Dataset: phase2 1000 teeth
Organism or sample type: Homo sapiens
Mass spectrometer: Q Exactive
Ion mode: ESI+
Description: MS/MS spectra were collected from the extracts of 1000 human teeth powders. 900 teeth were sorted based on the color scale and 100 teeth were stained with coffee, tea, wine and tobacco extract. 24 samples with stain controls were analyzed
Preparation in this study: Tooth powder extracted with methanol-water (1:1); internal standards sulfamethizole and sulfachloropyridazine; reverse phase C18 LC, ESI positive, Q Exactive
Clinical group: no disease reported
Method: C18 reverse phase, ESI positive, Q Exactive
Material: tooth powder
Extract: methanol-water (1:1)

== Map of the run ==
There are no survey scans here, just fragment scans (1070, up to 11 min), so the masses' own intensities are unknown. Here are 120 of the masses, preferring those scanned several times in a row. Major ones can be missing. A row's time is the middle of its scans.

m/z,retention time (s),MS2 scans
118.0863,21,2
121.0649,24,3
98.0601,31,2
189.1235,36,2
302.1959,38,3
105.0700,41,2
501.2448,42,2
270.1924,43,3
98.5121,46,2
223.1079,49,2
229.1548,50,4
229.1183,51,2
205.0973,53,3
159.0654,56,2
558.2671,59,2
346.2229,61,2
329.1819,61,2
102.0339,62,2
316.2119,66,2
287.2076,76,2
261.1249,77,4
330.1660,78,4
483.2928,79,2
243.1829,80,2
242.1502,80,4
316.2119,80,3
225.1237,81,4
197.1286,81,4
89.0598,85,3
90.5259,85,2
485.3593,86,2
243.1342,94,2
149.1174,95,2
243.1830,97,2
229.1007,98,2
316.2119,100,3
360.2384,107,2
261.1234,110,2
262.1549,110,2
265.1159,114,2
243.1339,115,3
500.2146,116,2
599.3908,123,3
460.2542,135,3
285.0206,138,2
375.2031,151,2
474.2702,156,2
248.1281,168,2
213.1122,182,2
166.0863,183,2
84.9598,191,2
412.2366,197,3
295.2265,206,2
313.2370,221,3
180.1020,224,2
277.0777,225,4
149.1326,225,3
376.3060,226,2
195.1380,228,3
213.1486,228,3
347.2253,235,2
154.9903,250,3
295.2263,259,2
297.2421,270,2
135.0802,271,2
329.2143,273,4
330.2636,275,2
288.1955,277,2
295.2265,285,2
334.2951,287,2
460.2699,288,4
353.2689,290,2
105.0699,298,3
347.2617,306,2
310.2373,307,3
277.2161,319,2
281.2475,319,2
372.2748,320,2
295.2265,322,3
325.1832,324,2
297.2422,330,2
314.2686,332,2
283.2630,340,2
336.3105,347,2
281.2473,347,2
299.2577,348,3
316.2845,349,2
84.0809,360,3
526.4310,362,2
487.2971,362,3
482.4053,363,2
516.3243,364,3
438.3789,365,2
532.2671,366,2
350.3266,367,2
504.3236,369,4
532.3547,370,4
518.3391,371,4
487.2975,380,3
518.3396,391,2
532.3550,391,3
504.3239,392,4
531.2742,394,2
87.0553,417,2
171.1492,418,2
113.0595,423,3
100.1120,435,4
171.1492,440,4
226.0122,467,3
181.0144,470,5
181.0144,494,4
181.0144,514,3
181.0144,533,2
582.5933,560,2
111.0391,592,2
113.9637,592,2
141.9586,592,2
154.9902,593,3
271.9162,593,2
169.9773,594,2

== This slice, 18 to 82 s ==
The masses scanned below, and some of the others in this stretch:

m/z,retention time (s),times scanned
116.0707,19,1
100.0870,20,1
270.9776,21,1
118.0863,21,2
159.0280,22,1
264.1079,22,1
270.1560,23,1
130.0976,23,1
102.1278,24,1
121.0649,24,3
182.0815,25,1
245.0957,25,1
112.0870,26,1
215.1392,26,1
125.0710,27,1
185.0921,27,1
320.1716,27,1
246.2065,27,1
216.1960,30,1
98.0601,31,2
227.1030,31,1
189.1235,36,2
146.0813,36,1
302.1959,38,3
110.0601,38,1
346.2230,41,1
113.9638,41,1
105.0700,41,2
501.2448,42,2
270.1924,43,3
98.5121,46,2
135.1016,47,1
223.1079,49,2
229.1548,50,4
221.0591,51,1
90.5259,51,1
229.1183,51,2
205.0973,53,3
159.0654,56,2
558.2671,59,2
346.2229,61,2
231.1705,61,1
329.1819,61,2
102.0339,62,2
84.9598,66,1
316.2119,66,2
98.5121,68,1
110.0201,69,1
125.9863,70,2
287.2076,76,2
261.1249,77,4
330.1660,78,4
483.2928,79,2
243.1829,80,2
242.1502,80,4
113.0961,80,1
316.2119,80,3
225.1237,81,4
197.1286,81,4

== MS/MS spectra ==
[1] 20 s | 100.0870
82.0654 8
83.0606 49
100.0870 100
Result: Likely formula C4H9N3 ([M+H]+, ion C4H10N3+).
Fragment ions: m/z 83.0606 C4H7N2+ loss of NH3; m/z 100.0870 precursor

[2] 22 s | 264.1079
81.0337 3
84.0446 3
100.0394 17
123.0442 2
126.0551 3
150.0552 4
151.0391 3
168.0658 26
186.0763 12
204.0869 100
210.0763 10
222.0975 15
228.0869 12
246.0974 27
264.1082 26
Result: Ion formula C10H18NO7+; adduct and structure open.
Fragment ions: m/z 100.0394 C4H6NO2+ loss of C6H12O5; m/z 168.0658 C8H10NO3+; m/z 186.0763 C8H12NO4+ loss of C2H6O3; m/z 204.0869 C8H14NO5+ loss of C2H4O2; m/z 210.0763 C10H12NO4+ loss of 3 H2O; m/z 222.0975 C8H16NO6+ loss of C2H2O; m/z 228.0869 C10H14NO5+ loss of 2 H2O; m/z 246.0974 C10H16NO6+ loss of H2O; m/z 264.1082 precursor

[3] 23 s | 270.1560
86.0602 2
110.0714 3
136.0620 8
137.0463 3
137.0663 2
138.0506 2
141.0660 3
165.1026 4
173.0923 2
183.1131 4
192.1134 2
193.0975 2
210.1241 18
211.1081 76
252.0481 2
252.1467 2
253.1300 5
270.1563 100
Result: Likely formula C11H19N5O3 ([M+H]+, ion C11H20N5O3+).
Fragment ions: m/z 110.0714 C5H8N3+ loss of C6H12N2O3; m/z 136.0620 C5H6N5+ loss of C6H14O3; m/z 165.1026 C9H13N2O+ loss of C2H7N3O2; m/z 183.1131 C9H15N2O2+ loss of C2H5N3O; m/z 210.1241 C10H16N3O2+ loss of CH4N2O; m/z 211.1081 C10H15N2O3+ loss of CH5N3; m/z 253.1300 C11H17N4O3+ loss of NH3; m/z 270.1563 precursor

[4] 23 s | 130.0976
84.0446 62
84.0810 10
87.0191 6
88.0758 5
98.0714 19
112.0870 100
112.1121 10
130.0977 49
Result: Ion formula C5H12N3O+; adduct and structure open.
Candidates for C5H11N3O [M+H]+, with the chance of each: 2-hydroxypyrrolidine-1-carboximidamide, N=C(N)N1CCCC1O: 0.06; 4-guanidinobutanal, N=C(N)NCCCC=O: 0.05; something else: 0.89
Fragment ions: m/z 84.0446 C4H6NO+ loss of CH6N2; m/z 88.0758 C4H10NO+ loss of CH2N2; m/z 98.0714 C4H8N3+ loss of CH4O; m/z 112.0870 C5H10N3+ loss of H2O; m/z 130.0977 precursor

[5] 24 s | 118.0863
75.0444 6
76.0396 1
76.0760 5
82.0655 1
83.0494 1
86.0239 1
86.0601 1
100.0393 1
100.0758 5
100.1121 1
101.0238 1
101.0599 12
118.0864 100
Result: Ion formula C5H12NO2+; adduct and structure open.
Fragment ions: m/z 75.0444 C3H7O2+ loss of C2H5N; m/z 76.0396 C2H6NO2+ loss of C3H6; m/z 76.0760 C3H10NO+ loss of C2H2O; m/z 82.0655 C5H8N+ loss of 2 H2O; m/z 83.0494 C5H7O+ loss of H2O + NH3; m/z 86.0601 C4H8NO+ loss of CH4O; m/z 100.0758 C5H10NO+ loss of H2O; m/z 101.0599 C5H9O2+ loss of NH3; m/z 118.0864 precursor

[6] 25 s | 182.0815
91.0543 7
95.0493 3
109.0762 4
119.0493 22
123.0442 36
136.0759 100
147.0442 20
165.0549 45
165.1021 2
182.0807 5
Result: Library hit: Tyrosine; C9H11NO3; [M+H]+; NC(Cc1ccc(O)cc1)C(=O)O.
Fragment ions: m/z 91.0543 C7H7+ loss of C2H5NO3; m/z 95.0493 C6H7O+ loss of C3H5NO2; m/z 119.0493 C8H7O+ loss of CH5NO2; m/z 123.0442 C7H7O2+ loss of C2H5NO; m/z 136.0759 C8H10NO+ loss of CH2O2; m/z 147.0442 C9H7O2+ loss of H2O + NH3; m/z 165.0549 C9H9O3+ loss of NH3; m/z 182.0807 precursor

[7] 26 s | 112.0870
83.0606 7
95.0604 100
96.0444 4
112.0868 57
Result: Ion formula C5H10N3+; adduct and structure open.
Fragment ions: m/z 83.0606 C4H7N2+ loss of CH3N; m/z 95.0604 C5H7N2+ loss of NH3; m/z 112.0868 precursor

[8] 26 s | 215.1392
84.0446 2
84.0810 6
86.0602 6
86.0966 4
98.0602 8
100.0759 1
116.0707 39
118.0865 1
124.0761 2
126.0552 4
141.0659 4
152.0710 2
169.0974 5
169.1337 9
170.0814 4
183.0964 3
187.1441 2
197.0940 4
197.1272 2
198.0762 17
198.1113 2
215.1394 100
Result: Likely formula C10H18N2O3 ([M+H]+, ion C10H19N2O3+).
Fragment ions: m/z 84.0446 C4H6NO+ loss of C6H13NO2; m/z 84.0810 C5H10N+ loss of C5H9NO3; m/z 86.0602 C4H8NO+ loss of C6H11NO2; m/z 86.0966 C5H12N+ loss of C5H7NO3; m/z 98.0602 C5H8NO+ loss of C5H11NO2; m/z 116.0707 C5H10NO2+ loss of C5H9NO; m/z 124.0761 C7H10NO+ loss of C3H9NO2; m/z 126.0552 C6H8NO2+ loss of C4H11NO; m/z 141.0659 C6H9N2O2+ loss of C4H10O; m/z 152.0710 C8H10NO2+; m/z 169.0974 C8H13N2O2+ loss of C2H6O; m/z 169.1337 C9H17N2O+ loss of CH2O2; m/z 170.0814 C8H12NO3+ loss of C2H7N; m/z 187.1441 C9H19N2O2+ loss of CO; m/z 215.1394 precursor

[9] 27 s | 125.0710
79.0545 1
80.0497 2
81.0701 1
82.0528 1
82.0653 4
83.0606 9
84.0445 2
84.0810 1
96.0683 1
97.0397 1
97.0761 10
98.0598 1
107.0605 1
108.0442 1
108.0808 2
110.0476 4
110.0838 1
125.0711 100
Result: Ion formula C6H9N2O+; adduct and structure open.
Fragment ions: m/z 80.0497 C5H6N+ loss of CH3NO; m/z 82.0653 C5H8N+ loss of HNCO; m/z 83.0606 C4H7N2+ loss of C2H2O; m/z 84.0445 C4H6NO+ loss of C2H3N; m/z 97.0397 C4H5N2O+ loss of C2H4; m/z 97.0761 C5H9N2+ loss of CO; m/z 98.0598 C5H8NO+ loss of HCN; m/z 107.0605 C6H7N2+ loss of H2O; m/z 108.0442 C6H6NO+ loss of NH3; m/z 110.0476 C5H6N2O+•; m/z 125.0711 precursor

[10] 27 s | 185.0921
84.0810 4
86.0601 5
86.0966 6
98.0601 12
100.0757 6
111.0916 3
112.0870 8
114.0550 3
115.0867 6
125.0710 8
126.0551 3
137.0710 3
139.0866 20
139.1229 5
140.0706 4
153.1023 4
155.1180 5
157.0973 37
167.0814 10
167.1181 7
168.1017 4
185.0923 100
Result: Ion formula C8H13N2O3+; adduct and structure open.
Fragment ions: m/z 84.0810 C5H10N+ loss of C3H3NO3; m/z 86.0601 C4H8NO+ loss of C4H5NO2; m/z 86.0966 C5H12N+ loss of C3HNO3; m/z 98.0601 C5H8NO+ loss of C3H5NO2; m/z 100.0757 C5H10NO+ loss of C3H3NO2; m/z 111.0916 C6H11N2+ loss of C2H2O3; m/z 114.0550 C5H8NO2+ loss of C3H5NO; m/z 115.0867 C5H11N2O+ loss of C3H2O2; m/z 125.0710 C6H9N2O+ loss of C2H4O2; m/z 126.0551 C6H8NO2+ loss of C2H5NO; m/z 137.0710 C7H9N2O+ loss of CH4O2; m/z 139.0866 C7H11N2O+ loss of CH2O2; m/z 140.0706 C7H10NO2+ loss of CH3NO; m/z 157.0973 C7H13N2O2+ loss of CO; m/z 167.0814 C8H11N2O2+ loss of H2O; m/z 185.0923 precursor

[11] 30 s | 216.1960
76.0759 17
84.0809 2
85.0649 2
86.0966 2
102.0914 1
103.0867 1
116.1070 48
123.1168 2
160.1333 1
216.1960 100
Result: Ion formula C12H26NO2+; adduct and structure open.
Fragment ions: m/z 76.0759 C3H10NO+ loss of C9H16O; m/z 84.0809 C5H10N+ loss of C7H16O2; m/z 85.0649 C5H9O+ loss of C7H17NO; m/z 116.1070 C6H14NO+ loss of C6H12O; m/z 123.1168 C9H15+; m/z 216.1960 precursor

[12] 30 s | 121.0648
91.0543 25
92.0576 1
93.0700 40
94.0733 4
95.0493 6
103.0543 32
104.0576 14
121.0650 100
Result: Ion formula C8H9O+; adduct and structure open.
Fragment ions: m/z 91.0543 C7H7+ loss of CH2O; m/z 93.0700 C7H9+ loss of CO; m/z 95.0493 C6H7O+ loss of C2H2; m/z 103.0543 C8H7+ loss of H2O; m/z 121.0650 precursor

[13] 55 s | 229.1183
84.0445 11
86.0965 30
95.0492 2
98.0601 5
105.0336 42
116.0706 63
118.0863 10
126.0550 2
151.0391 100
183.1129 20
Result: Likely formula C10H16N2O4 ([M+H]+, ion C10H17N2O4+).
Fragment ions: m/z 84.0445 C4H6NO+ loss of C6H11NO3; m/z 86.0965 C5H12N+ loss of C5H5NO4; m/z 98.0601 C5H8NO+ loss of C5H9NO3; m/z 105.0336 C7H5O+; m/z 116.0706 C5H10NO2+ loss of C5H7NO2; m/z 118.0863 C5H12NO2+ loss of C5H5NO2; m/z 151.0391 C8H7O3+; m/z 183.1129 C9H15N2O2+ loss of CH2O2

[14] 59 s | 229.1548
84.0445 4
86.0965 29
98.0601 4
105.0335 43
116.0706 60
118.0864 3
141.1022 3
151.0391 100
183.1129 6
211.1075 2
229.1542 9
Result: Likely formula C11H20N2O3 ([M+H]+, ion C11H21N2O3+).
Fragment ions: m/z 86.0965 C5H12N+ loss of C6H9NO3; m/z 105.0335 C7H5O+; m/z 116.0706 C5H10NO2+ loss of C6H11NO; m/z 183.1129 C9H15N2O2+ loss of C2H6O; m/z 229.1542 precursor

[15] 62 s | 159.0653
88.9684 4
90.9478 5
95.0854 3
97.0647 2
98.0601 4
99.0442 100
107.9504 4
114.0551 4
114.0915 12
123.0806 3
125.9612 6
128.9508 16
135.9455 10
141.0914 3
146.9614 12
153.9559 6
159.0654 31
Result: Best ion formula, uncertain: C7H11O4+.
Fragment ions: m/z 99.0442 C5H7O2+ loss of C2H4O2; m/z 159.0654 precursor

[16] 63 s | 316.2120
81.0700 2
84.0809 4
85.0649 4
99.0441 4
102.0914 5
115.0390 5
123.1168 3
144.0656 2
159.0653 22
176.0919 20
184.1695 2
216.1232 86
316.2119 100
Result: [M+H]+ of C16H29NO5; best candidate, uncertain: COC(=O)CCC(=O)OCCN1C(C)(C)CC(O)CC1(C)C.
Candidates for C16H29NO5 [M+H]+, with the chance of each: COC(=O)CCC(=O)OCCN1C(C)(C)CC(O)CC1(C)C: 0.66; C=C(CC(=O)OC)OOCCN1C(C)(C)CC(O)CC1(C)C: 0.06; COC(=O)CCC(=O)OCCN1C(C)(C)CCC(O)C1(C)C: 0.03; something else: 0.25
Fragment ions: m/z 84.0809 C5H10N+; m/z 85.0649 C5H9O+; m/z 99.0441 C5H7O2+; m/z 102.0914 C5H12NO+; m/z 115.0390 C5H7O3+; m/z 123.1168 C9H15+ loss of C7H15NO5; m/z 159.0653 C7H11O4+ loss of C9H19NO; m/z 176.0919 C7H14NO4+ loss of C9H16O; m/z 216.1232 C10H18NO4+ loss of C6H12O; m/z 316.2119 precursor

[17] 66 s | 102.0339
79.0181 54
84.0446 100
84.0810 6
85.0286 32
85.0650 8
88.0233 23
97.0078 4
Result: Formula: undetermined. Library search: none.

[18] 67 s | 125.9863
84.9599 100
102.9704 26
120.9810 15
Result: Reads as calcium adduct ion (CaC3H4NO2+).

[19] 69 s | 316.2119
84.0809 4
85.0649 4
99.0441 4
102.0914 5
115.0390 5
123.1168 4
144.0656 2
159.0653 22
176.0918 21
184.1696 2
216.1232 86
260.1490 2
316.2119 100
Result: [M+H]+ of C16H29NO5; best candidate, uncertain: COC(=O)CCC(=O)OCCN1C(C)(C)CC(O)CC1(C)C.
Candidates for C16H29NO5 [M+H]+, with the chance of each: COC(=O)CCC(=O)OCCN1C(C)(C)CC(O)CC1(C)C: 0.66; C=C(CC(=O)OC)OOCCN1C(C)(C)CC(O)CC1(C)C: 0.06; COC(=O)CCC(=O)OCCN1C(C)(C)CCC(O)C1(C)C: 0.03; something else: 0.25
Fragment ions: m/z 84.0809 C5H10N+; m/z 85.0649 C5H9O+; m/z 99.0441 C5H7O2+; m/z 102.0914 C5H12NO+; m/z 115.0390 C5H7O3+; m/z 123.1168 C9H15+ loss of C7H15NO5; m/z 159.0653 C7H11O4+ loss of C9H19NO; m/z 176.0918 C7H14NO4+ loss of C9H16O; m/z 216.1232 C10H18NO4+ loss of C6H12O; m/z 316.2119 precursor

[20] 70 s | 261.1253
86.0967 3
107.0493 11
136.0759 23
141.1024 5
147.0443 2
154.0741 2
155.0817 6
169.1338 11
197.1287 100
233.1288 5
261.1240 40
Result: Likely formula C14H16N2O3 ([M+H]+, ion C14H17N2O3+).

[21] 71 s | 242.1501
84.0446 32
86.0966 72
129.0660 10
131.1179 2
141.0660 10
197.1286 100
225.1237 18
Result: [M+H]+ of C11H19N3O3; a weak lead is CC(C)CC1NC(=O)C(CCC(N)=O)NC1=O or something close to it.
Fragment ions: m/z 84.0446 C4H6NO+ loss of C7H14N2O2; m/z 86.0966 C5H12N+ loss of C6H8N2O3; m/z 129.0660 C5H9N2O2+ loss of C6H11NO; m/z 141.0660 C6H9N2O2+ loss of C5H11NO; m/z 197.1286 C10H17N2O2+ loss of CH3NO; m/z 225.1237 C11H17N2O3+ loss of NH3

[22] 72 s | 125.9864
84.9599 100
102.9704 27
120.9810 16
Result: Reads as calcium adduct ion (CaC3H4NO2+).

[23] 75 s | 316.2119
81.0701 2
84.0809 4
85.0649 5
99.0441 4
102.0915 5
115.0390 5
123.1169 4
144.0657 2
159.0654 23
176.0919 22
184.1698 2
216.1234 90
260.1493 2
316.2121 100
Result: [M+H]+ of C16H29NO5; best candidate, uncertain: COC(=O)CCC(=O)OCCN1C(C)(C)CC(O)CC1(C)C.
Candidates for C16H29NO5 [M+H]+, with the chance of each: COC(=O)CCC(=O)OCCN1C(C)(C)CC(O)CC1(C)C: 0.66; C=C(CC(=O)OC)OOCCN1C(C)(C)CC(O)CC1(C)C: 0.06; COC(=O)CCC(=O)OCCN1C(C)(C)CCC(O)C1(C)C: 0.03; something else: 0.25
Fragment ions: m/z 84.0809 C5H10N+; m/z 85.0649 C5H9O+; m/z 99.0441 C5H7O2+; m/z 102.0915 C5H12NO+; m/z 115.0390 C5H7O3+; m/z 123.1169 C9H15+ loss of C7H15NO5; m/z 159.0654 C7H11O4+ loss of C9H19NO; m/z 176.0919 C7H14NO4+ loss of C9H16O; m/z 216.1234 C10H18NO4+ loss of C6H12O; m/z 316.2121 precursor

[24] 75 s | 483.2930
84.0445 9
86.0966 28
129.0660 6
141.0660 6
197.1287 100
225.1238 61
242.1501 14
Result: Elutes with scan 21, and the two masses fit one molecule, C11H19N3O3, as [M+H]+ there and [2M+H]+ here. That would make the ion C22H39N6O6+.
Fragment ions: m/z 84.0445 C4H6NO+; m/z 86.0966 C5H12N+; m/z 129.0660 C5H9N2O2+; m/z 141.0660 C6H9N2O2+; m/z 197.1287 C10H17N2O2+; m/z 225.1238 C11H17N2O3+; m/z 242.1501 C11H20N3O3+

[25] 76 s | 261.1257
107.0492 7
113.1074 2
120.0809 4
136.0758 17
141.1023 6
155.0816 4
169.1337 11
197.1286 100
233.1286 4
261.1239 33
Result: Likely formula C14H16N2O3 ([M+H]+, ion C14H17N2O3+).

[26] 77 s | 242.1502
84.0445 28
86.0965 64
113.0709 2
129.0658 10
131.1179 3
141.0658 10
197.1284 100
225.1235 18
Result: [M+H]+ of C11H19N3O3; a weak lead is CC(C)CC1NC(=O)C(CCC(N)=O)NC1=O or something close to it. Likely class: Carboxylic acids and derivatives.
Fragment ions: m/z 84.0445 C4H6NO+ loss of C7H14N2O2; m/z 86.0965 C5H12N+ loss of C6H8N2O3; m/z 129.0658 C5H9N2O2+ loss of C6H11NO; m/z 141.0658 C6H9N2O2+ loss of C5H11NO; m/z 197.1284 C10H17N2O2+ loss of CH3NO; m/z 225.1235 C11H17N2O3+ loss of NH3

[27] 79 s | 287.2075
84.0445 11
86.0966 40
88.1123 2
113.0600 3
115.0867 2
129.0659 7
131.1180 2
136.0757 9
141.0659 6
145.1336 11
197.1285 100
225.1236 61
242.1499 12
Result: Precursor loses C2H7N to 242.1499. Low-mass fragments fit 145.1336 C7H17N2O+, 141.0659 C6H9N2O2+, 136.0757 C8H10NO+, 129.0659 C5H9N2O2+, 86.0966 C5H12N+, 84.0445 C4H6NO+. Commonly read as 86.0966 (leucine or isoleucine immonium), though other structures fit. Ranked ion formulas (unconfirmed): C13H27N4O3+, score 0.34. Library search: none.

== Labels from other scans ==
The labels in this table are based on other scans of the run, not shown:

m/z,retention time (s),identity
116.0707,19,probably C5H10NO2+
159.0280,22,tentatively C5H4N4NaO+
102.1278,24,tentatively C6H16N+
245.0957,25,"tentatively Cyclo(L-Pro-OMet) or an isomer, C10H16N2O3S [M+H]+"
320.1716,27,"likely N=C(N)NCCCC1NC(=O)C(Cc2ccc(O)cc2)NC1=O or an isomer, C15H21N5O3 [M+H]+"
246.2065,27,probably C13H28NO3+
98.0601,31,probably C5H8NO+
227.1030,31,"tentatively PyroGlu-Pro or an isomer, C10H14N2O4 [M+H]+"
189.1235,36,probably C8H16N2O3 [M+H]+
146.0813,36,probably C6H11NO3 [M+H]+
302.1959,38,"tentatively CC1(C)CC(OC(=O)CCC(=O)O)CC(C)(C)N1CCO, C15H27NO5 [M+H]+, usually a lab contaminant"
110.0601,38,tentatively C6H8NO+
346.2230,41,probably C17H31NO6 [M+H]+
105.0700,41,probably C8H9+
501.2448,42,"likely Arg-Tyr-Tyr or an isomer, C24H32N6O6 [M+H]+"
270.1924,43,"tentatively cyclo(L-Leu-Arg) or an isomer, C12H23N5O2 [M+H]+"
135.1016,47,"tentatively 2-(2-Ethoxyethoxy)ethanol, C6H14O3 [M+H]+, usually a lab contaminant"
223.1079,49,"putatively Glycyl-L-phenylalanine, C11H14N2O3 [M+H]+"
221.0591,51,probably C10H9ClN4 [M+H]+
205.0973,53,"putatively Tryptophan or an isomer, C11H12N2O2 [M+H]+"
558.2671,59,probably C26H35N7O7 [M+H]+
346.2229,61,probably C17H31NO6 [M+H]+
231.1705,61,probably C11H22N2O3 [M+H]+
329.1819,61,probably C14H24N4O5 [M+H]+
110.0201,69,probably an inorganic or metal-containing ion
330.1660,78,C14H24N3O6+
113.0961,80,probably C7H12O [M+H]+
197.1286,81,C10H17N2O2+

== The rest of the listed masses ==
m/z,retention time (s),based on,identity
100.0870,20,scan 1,probably C4H9N3 [M+H]+
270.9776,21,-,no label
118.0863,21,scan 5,C5H12NO2+
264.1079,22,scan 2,C10H18NO7+
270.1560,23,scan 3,probably C11H19N5O3 [M+H]+
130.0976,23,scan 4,C5H12N3O+
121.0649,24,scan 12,C8H9O+
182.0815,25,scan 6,"putatively Tyrosine, C9H11NO3 [M+H]+"
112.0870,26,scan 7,C5H10N3+
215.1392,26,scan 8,probably C10H18N2O3 [M+H]+
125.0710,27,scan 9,C6H9N2O+
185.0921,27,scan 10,C8H13N2O3+
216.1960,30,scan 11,C12H26NO2+
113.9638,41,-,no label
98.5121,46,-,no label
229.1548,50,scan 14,probably C11H20N2O3 [M+H]+
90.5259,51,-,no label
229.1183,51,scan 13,probably C10H16N2O4 [M+H]+
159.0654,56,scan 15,tentatively C7H11O4+
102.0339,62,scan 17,no label
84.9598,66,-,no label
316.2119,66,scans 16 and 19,"tentatively COC(=O)CCC(=O)OCCN1C(C)(C)CC(O)CC1(C)C, C16H29NO5 [M+H]+, usually a lab contaminant"
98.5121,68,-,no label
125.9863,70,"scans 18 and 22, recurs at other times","probably a calcium adduct ion (perhaps background, or a peak's tail)"
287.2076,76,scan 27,no label
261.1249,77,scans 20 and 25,probably C14H16N2O3 [M+H]+
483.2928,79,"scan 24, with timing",probably [2M+H]+ of the molecule that gives 242.1502 (tentatively CC(C)CC1NC(=O)C(CCC(N)=O)NC1=O or an isomer)
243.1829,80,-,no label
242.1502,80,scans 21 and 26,"tentatively CC(C)CC1NC(=O)C(CCC(N)=O)NC1=O or an isomer, C11H19N3O3 [M+H]+"
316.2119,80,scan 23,"tentatively COC(=O)CCC(=O)OCCN1C(C)(C)CC(O)CC1(C)C, C16H29NO5 [M+H]+, usually a lab contaminant"
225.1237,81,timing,probably [M+H-NH3]+ of the molecule that gives 242.1502 (tentatively CC(C)CC1NC(=O)C(CCC(N)=O)NC1=O or an isomer)

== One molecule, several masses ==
- At 80 s, 3 masses probably come from one molecule, tentatively CC(C)CC1NC(=O)C(CCC(N)=O)NC1=O or an isomer (C11H19N3O3): 242.1502 [M+H]+, 483.2928 [2M+H]+ and 225.1237 [M+H-NH3]+.